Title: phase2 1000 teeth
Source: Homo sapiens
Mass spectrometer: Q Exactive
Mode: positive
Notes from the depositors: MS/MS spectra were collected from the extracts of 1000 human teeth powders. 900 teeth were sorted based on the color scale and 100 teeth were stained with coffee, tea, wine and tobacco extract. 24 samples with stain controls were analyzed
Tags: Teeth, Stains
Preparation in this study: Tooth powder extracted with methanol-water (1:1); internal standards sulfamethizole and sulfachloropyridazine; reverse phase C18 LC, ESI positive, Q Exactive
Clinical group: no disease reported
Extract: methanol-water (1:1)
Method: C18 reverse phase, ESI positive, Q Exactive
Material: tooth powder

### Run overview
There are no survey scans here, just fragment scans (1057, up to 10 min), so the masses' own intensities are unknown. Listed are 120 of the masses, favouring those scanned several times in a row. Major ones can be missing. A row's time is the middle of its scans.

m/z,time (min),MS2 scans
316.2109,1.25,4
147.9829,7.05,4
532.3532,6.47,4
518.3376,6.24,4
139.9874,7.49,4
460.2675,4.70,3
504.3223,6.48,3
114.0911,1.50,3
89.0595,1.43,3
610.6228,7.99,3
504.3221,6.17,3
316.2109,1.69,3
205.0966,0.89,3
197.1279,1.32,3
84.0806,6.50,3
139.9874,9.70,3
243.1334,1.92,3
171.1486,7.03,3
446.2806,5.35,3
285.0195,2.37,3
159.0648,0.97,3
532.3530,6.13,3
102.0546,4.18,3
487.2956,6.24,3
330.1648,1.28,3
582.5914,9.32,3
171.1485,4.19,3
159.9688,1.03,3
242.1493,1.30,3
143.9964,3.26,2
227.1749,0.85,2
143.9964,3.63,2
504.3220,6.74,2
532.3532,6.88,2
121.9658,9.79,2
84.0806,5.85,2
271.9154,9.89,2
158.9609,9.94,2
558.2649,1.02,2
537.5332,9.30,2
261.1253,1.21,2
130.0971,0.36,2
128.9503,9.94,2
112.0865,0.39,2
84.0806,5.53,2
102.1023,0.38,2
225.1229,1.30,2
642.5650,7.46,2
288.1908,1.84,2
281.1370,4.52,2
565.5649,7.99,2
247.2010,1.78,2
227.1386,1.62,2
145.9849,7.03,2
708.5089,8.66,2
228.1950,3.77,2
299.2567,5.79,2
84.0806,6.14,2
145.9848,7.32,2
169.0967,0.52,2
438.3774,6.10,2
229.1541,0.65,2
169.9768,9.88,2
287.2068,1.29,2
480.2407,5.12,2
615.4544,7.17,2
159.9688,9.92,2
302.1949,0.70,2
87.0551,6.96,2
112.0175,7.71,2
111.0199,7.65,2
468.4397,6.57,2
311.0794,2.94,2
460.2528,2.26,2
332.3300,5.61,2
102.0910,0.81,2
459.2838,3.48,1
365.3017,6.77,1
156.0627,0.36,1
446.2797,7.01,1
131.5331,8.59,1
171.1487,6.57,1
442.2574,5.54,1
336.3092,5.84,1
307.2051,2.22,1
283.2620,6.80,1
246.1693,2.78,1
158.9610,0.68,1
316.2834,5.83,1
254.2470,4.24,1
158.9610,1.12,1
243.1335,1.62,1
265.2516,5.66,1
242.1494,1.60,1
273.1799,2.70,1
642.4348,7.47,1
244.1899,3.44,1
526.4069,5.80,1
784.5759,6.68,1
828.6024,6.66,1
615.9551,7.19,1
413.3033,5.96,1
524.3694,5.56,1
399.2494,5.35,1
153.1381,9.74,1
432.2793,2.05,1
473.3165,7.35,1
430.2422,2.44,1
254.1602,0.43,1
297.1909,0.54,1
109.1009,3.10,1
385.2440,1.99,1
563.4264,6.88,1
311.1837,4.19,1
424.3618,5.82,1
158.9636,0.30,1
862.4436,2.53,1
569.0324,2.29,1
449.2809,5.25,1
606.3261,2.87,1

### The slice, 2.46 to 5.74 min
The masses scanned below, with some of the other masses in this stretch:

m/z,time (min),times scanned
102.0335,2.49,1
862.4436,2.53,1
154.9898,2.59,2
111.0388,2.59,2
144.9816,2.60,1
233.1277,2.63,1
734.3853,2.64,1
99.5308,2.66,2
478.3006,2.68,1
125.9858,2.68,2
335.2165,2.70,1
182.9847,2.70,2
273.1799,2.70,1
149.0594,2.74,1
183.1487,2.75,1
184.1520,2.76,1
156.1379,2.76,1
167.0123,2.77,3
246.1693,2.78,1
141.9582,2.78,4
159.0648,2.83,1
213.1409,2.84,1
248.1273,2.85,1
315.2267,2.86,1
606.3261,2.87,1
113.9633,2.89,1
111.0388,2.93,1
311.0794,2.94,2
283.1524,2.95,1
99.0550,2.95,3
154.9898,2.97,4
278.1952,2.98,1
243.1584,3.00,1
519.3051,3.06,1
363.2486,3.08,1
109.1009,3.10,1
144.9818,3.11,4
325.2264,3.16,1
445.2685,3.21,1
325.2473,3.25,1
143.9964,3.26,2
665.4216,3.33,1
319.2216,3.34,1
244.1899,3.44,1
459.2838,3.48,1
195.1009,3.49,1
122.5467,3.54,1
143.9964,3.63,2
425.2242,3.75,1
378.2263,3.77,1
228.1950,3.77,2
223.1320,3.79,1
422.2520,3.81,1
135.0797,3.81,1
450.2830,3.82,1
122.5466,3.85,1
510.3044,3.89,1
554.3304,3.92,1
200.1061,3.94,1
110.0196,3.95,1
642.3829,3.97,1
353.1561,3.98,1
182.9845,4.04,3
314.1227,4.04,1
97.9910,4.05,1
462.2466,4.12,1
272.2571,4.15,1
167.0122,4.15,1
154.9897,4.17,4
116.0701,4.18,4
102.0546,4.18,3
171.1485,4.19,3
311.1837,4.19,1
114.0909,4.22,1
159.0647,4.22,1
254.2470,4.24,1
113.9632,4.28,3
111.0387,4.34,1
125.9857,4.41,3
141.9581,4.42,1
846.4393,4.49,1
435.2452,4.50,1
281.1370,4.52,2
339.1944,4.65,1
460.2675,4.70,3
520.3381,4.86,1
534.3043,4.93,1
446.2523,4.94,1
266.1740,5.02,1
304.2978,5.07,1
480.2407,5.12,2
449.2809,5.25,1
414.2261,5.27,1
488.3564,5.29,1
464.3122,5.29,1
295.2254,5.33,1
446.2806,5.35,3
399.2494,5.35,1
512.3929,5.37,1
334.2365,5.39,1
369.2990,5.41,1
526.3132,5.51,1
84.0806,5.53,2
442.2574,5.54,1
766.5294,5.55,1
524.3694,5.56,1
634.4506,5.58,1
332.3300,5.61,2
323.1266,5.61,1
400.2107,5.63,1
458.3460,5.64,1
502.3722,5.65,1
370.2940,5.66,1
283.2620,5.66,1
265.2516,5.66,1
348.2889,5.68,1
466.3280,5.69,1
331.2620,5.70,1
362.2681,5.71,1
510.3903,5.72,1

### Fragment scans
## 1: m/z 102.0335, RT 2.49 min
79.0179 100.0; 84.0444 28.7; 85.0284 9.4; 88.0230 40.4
Unknown.

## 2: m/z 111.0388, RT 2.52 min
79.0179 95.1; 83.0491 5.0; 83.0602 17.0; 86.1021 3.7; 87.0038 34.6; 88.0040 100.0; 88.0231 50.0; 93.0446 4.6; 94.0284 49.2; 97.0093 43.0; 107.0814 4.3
No confident match or formula.

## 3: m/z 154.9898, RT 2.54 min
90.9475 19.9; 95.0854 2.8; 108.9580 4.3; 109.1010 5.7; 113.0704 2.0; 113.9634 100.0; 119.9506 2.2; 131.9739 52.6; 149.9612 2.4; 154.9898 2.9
Reads as inorganic or metal-containing ion. Confidence 0.80.

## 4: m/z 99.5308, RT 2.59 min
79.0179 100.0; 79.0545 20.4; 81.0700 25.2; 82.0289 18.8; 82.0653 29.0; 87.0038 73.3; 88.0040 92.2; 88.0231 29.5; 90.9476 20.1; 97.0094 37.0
Unassigned.

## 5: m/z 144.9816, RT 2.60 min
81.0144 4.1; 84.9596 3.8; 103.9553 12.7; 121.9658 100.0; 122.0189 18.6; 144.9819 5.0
Reads as inorganic or metal-containing ion. Confidence 0.80.

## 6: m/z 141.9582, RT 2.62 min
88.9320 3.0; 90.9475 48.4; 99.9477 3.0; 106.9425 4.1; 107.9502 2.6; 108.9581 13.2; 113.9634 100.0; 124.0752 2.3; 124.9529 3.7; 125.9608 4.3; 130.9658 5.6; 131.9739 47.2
Reads as inorganic or metal-containing ion. Confidence 0.80.

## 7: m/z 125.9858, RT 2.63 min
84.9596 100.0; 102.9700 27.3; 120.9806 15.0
Likely calcium adduct ion: CaC3H4NO2+. Confidence 0.65.

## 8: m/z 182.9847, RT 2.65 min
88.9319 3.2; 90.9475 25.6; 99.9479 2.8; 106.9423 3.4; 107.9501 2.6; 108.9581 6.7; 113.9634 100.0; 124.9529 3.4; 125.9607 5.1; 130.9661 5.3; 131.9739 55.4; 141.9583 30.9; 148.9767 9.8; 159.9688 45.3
Likely iron adduct ion: FeC5H7N2O2+. Confidence 0.91.

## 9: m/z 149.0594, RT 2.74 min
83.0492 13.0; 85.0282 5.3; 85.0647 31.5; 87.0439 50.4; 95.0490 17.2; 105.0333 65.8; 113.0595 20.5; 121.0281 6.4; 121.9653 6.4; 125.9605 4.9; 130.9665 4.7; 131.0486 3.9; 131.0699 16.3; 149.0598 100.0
Tentative composition C9H9O2+.

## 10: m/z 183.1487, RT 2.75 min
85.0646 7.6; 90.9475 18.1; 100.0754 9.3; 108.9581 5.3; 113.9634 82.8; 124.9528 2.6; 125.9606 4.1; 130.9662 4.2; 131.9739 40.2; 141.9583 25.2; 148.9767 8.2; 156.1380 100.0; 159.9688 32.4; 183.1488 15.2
Ion formula C10H19N2O+; adduct and structure open. A better scan would help confirm this. Some main peaks are unassigned, so the spectrum may be mixed.

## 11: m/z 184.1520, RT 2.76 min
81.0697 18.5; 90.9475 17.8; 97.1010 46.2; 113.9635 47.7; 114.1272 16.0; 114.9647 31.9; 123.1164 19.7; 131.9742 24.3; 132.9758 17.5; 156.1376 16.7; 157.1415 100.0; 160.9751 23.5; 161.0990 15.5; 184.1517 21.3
Tentative composition C10H19N2O+. What was isolated is the M+1 isotope of that ion.

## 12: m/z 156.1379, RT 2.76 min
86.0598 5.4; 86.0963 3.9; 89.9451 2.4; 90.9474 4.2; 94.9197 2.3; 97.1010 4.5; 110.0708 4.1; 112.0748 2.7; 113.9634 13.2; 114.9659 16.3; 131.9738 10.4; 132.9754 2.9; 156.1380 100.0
Tentative composition C9H18NO+.

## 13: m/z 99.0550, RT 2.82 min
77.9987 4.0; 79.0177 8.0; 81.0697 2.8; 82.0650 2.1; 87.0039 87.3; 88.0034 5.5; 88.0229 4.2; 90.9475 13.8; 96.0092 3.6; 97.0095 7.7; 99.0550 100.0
Ion formula C4H7N2O+; adduct and structure open. A better scan would help confirm this.

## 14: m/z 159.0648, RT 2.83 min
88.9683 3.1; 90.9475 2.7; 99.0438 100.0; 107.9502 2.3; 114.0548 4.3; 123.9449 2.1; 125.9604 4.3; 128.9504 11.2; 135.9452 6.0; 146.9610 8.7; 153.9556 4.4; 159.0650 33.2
Tentative composition C7H11O4+. Confidence 0.53.

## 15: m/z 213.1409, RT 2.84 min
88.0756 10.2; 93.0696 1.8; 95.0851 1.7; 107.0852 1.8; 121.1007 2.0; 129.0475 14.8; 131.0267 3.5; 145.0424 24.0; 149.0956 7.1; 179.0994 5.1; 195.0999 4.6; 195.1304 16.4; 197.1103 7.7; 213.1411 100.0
Tentative composition C11H21N2S+. Another ion of the same compound would help confirm this.

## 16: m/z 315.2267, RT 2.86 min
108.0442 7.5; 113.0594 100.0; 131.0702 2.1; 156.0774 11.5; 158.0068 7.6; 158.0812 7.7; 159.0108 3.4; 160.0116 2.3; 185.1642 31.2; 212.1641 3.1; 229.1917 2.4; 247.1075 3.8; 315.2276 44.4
Tentative composition C16H31N2O4+. Confidence 0.51.

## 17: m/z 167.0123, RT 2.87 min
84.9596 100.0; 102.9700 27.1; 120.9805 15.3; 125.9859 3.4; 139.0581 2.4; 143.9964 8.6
Reads as inorganic or metal-containing ion. Confidence 0.80.

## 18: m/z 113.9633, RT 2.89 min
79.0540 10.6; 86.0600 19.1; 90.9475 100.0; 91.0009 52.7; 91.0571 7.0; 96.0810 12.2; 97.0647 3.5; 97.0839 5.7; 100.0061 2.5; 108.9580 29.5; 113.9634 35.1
No confident match or formula.

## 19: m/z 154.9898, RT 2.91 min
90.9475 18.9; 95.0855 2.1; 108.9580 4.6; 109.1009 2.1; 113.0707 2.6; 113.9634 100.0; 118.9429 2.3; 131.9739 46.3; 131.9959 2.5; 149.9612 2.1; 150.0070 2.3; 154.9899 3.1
Reads as inorganic or metal-containing ion. Confidence 0.80.

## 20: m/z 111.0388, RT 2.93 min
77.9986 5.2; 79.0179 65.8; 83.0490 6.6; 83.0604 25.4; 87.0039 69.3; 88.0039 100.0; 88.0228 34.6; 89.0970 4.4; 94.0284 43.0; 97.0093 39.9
Not annotated.

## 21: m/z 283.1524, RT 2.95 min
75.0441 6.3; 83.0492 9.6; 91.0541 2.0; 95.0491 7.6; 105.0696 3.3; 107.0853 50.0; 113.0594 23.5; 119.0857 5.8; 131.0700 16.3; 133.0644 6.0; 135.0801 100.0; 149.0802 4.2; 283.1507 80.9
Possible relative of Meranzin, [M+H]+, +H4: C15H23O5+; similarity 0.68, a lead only. Formula candidates: C15H23O5+ 0.89. By mass alone: 135.0801 C9H11O+, 131.0700 C6H11O3+, 113.0594 C6H9O2+, 107.0853 C8H11+, 83.0492 C5H7O+.

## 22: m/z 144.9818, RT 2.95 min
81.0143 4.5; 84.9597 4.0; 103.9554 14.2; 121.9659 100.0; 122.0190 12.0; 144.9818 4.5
Reads as inorganic or metal-containing ion. Confidence 0.80.

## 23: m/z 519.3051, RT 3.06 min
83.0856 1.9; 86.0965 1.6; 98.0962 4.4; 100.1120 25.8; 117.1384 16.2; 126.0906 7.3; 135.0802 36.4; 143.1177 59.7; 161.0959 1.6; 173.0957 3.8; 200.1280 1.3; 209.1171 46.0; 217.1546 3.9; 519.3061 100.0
Ion formula C28H43N2O7+; adduct and structure open. Confidence 0.98. Class: Benzene and substituted derivatives.

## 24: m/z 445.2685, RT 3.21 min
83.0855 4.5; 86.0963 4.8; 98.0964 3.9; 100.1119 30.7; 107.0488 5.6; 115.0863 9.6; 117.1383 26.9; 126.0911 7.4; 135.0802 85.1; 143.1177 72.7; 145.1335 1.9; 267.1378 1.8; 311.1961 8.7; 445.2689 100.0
Likely formula C25H36N2O5 ([M+H]+, ion C25H37N2O5+). Confidence 0.98. Class: Benzene and substituted derivatives.
Structure candidates for C25H36N2O5 [M+H]+, most likely first: CC(C)(c1ccc(O)cc1)c1ccc(OCC(O)COC(=O)NCCCCCCN)cc1 (in silico): 0.21 | other: 0.79

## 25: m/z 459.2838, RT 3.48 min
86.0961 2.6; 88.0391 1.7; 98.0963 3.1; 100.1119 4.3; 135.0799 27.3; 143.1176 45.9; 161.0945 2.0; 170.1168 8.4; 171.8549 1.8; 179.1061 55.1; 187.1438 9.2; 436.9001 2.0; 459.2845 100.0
Likely formula C26H38N2O5 ([M+H]+, ion C26H39N2O5+). Confidence 0.98. Class: Benzene and substituted derivatives.
Structure candidates for C26H38N2O5 [M+H]+, most likely first: CC(C)(c1ccc(OCCO)cc1)c1ccc(OCCOC(=O)NCCCCCCN)cc1 (in silico): 0.20 | other: 0.80

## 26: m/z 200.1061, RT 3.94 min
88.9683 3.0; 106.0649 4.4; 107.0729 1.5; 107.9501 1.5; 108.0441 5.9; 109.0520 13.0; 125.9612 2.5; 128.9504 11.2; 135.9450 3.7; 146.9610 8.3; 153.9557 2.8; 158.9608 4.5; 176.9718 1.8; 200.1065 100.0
Likely formula C13H13NO ([M+H]+, ion C13H14NO+).

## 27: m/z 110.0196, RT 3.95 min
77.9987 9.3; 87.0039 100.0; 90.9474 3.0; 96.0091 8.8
Reads as inorganic or metal-containing ion. Confidence 0.92.

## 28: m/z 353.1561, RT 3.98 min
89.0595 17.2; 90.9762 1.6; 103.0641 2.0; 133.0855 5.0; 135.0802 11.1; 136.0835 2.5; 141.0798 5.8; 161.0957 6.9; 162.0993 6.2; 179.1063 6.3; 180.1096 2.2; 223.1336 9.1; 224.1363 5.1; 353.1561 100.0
Likely formula C16H26O7 ([M+Na]+, ion C16H26NaO7+). Another ion of the same compound would help confirm this. Confidence 0.71.

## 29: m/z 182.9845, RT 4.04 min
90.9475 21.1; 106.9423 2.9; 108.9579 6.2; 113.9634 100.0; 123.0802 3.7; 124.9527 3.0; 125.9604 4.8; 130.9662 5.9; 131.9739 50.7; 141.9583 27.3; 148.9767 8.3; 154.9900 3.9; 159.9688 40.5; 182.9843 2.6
Reads as inorganic or metal-containing ion. Confidence 0.80.

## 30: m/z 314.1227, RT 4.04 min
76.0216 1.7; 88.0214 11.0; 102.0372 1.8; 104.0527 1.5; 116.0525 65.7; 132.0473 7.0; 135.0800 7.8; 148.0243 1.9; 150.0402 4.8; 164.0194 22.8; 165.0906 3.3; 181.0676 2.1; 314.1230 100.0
Formula candidates: C15H24NO2S2+ 0.81. The first would be C15H23NO2S2 as [M+H]+. By mass alone: 135.0800 C9H11O+.

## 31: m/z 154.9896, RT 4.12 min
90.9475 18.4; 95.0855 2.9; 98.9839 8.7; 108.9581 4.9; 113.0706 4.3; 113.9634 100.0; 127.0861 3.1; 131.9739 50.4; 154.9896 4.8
Reads as inorganic or metal-containing ion. Confidence 0.80.

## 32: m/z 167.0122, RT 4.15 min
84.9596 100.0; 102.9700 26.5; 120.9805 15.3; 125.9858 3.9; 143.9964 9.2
Reads as inorganic or metal-containing ion. Confidence 0.80.

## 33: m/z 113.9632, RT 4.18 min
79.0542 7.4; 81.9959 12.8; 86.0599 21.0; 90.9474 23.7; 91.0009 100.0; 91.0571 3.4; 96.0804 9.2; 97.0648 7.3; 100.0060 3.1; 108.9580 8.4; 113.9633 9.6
No annotation.

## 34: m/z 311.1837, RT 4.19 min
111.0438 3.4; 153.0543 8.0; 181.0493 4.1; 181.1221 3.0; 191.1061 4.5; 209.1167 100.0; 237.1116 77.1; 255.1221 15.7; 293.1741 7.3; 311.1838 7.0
Likely formula C17H26O5 ([M+H]+, ion C17H27O5+). Confidence 0.83.

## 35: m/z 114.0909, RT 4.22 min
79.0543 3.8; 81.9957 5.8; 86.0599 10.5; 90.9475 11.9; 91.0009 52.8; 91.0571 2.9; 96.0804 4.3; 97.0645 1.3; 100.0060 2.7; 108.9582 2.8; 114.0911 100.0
Ion formula C6H12NO+; adduct and structure open.

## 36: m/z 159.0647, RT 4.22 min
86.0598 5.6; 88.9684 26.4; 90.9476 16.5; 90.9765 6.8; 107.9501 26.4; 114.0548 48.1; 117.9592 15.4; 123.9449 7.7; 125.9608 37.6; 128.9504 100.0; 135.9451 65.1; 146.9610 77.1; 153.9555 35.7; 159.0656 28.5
Reads as inorganic or metal-containing ion. Confidence 0.80.

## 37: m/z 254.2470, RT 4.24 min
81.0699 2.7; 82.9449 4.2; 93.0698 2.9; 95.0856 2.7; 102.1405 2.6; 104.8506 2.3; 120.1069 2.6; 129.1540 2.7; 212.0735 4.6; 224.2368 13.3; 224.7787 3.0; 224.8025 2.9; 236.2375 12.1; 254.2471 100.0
Ion formula C16H32NO+; adduct and structure open. Another ion of the same compound would help confirm this. Confidence 0.96.

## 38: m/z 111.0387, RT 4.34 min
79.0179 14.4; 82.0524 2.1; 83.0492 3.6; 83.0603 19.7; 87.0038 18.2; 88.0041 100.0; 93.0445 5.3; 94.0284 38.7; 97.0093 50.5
Not annotated.

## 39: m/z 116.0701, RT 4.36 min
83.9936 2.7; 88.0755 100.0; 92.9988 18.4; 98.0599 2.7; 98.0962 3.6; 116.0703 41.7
Likely formula C5H9NO2 ([M+H]+, ion C5H10NO2+). Confidence 0.87.

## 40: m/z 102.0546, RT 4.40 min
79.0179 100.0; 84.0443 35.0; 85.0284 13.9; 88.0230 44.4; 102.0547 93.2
Likely formula C4H7NO2 ([M+H]+, ion C4H8NO2+).

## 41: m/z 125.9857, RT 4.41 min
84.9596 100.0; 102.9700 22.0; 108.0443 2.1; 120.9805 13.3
Likely calcium adduct ion: CaC3H4NO2+. Confidence 0.65.

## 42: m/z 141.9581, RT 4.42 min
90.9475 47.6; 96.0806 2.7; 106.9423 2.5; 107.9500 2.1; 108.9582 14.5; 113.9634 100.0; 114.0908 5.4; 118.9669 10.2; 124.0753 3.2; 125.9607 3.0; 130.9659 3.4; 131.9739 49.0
Likely iron adduct ion: FeC3H4NO2+. Confidence 0.97.

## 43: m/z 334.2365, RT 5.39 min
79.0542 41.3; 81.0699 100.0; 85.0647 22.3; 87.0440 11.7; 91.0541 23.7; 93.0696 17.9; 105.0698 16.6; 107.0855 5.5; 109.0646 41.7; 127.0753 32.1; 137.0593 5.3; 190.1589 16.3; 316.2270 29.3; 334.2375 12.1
Ion formula C20H32NO3+; adduct and structure open. Confidence 1.00.

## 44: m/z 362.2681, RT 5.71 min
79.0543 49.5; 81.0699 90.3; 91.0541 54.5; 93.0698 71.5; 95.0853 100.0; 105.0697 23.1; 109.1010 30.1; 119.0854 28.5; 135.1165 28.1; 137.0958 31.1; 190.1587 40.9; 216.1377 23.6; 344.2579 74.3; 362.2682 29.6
Ion formula C22H36NO3+; adduct and structure open. Confidence 1.00.

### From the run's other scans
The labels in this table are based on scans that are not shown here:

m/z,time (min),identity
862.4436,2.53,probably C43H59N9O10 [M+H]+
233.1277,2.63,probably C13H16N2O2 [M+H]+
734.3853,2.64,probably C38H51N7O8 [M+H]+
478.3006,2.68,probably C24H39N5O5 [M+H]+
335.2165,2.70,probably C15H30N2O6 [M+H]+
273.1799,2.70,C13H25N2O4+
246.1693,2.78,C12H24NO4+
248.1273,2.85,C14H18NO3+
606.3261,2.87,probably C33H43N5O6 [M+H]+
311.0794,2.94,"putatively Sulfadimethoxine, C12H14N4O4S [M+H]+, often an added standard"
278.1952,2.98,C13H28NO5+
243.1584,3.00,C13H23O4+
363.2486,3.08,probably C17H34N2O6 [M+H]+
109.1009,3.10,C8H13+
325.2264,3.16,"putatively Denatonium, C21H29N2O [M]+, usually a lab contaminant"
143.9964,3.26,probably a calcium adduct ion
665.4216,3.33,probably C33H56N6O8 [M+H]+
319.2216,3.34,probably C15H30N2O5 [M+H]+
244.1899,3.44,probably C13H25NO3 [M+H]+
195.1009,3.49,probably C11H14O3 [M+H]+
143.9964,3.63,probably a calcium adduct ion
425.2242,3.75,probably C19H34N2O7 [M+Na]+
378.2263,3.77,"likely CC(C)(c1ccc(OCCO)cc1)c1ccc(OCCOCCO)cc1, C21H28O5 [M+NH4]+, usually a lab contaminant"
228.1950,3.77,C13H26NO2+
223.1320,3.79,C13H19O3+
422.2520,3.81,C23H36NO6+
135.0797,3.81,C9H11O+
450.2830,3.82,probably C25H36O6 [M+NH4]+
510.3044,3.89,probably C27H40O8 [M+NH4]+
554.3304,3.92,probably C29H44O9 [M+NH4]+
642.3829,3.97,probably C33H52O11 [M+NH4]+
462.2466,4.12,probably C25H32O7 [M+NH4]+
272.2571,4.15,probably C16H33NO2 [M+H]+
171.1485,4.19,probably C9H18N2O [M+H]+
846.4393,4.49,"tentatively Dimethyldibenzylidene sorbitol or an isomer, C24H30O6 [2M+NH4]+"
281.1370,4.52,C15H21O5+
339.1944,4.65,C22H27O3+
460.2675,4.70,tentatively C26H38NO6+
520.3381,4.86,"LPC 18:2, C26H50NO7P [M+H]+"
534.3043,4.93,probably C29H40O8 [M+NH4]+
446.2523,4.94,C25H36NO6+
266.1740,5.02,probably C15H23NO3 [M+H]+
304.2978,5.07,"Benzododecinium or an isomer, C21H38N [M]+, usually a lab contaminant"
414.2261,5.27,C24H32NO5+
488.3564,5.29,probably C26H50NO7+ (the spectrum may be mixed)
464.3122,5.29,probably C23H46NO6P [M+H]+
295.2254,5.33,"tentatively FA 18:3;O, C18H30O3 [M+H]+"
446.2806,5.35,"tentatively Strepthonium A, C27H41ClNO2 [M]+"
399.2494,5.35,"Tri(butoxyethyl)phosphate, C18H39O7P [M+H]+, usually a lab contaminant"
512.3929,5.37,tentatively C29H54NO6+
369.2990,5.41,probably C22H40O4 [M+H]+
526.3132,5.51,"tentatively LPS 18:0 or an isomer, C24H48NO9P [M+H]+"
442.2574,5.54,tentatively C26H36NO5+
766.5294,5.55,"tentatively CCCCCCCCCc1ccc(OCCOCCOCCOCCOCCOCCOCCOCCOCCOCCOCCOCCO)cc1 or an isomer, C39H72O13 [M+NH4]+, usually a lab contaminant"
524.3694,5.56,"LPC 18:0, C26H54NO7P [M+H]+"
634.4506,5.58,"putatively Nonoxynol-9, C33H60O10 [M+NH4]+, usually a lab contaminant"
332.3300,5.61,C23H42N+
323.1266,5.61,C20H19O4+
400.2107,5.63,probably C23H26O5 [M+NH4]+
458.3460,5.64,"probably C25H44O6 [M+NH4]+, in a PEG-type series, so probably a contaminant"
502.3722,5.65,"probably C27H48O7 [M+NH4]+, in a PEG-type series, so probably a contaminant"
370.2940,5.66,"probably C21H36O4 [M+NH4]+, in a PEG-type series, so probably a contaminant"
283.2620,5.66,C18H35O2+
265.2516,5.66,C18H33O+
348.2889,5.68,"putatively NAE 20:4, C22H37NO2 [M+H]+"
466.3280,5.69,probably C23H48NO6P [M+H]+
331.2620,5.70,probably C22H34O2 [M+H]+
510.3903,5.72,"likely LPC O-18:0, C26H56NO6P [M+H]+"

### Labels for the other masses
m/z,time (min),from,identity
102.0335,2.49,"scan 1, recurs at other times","unknown (perhaps background, or a peak's tail)"
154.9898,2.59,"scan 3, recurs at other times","probably an inorganic or metal-containing ion (perhaps background, or a peak's tail)"
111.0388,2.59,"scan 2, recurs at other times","unknown (perhaps background, or a peak's tail)"
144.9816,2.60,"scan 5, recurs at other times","probably an inorganic or metal-containing ion (perhaps background, or a peak's tail)"
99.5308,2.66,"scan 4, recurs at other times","unknown (perhaps background, or a peak's tail)"
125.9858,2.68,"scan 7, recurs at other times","probably a calcium adduct ion (perhaps background, or a peak's tail)"
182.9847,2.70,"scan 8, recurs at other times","probably an iron adduct ion (perhaps background, or a peak's tail)"
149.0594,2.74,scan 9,tentatively C9H9O2+
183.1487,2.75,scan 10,probably C10H19N2O+ (the spectrum may be mixed)
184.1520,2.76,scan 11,perhaps an isotope peak of C10H19N2O+
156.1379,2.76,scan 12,tentatively C9H18NO+
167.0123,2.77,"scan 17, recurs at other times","probably an inorganic or metal-containing ion (perhaps background, or a peak's tail)"
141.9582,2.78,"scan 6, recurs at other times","probably an inorganic or metal-containing ion (perhaps background, or a peak's tail)"
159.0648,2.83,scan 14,tentatively C7H11O4+
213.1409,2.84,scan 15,tentatively C11H21N2S+
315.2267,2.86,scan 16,tentatively C16H31N2O4+
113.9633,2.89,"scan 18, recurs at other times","unknown (perhaps background, or a peak's tail)"
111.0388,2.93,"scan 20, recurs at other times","unknown (perhaps background, or a peak's tail)"
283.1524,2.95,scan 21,unknown
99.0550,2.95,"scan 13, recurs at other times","probably C4H7N2O+ (perhaps background, or a peak's tail)"
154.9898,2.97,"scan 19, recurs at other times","probably an inorganic or metal-containing ion (perhaps background, or a peak's tail)"
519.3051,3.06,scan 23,C28H43N2O7+
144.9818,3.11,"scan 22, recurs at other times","probably an inorganic or metal-containing ion (perhaps background, or a peak's tail)"
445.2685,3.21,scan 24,probably C25H36N2O5 [M+H]+
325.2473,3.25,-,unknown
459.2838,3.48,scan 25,probably C26H38N2O5 [M+H]+
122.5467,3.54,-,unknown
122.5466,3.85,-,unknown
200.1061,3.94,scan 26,probably C13H13NO [M+H]+
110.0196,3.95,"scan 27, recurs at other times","probably an inorganic or metal-containing ion (perhaps background, or a peak's tail)"
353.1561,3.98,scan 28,probably C16H26O7 [M+Na]+
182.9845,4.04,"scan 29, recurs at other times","probably an inorganic or metal-containing ion (perhaps background, or a peak's tail)"
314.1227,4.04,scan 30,unknown
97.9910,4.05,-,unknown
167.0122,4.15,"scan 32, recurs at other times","probably an inorganic or metal-containing ion (perhaps background, or a peak's tail)"
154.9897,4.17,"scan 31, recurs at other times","probably an inorganic or metal-containing ion (perhaps background, or a peak's tail)"
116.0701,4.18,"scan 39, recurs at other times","probably C5H9NO2 [M+H]+ (perhaps background, or a peak's tail)"
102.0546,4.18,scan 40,probably C4H7NO2 [M+H]+
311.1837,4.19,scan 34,probably C17H26O5 [M+H]+
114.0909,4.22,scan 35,probably C6H12NO+
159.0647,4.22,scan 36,probably an inorganic or metal-containing ion
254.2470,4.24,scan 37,probably C16H32NO+
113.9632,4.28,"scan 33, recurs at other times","unknown (perhaps background, or a peak's tail)"
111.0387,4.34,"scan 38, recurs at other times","unknown (perhaps background, or a peak's tail)"
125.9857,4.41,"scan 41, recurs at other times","probably a calcium adduct ion (perhaps background, or a peak's tail)"
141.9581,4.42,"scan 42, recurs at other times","probably an iron adduct ion (perhaps background, or a peak's tail)"
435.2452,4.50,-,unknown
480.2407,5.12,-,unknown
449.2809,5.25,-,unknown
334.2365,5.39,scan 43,C20H32NO3+
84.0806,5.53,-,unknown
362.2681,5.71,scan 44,C22H36NO3+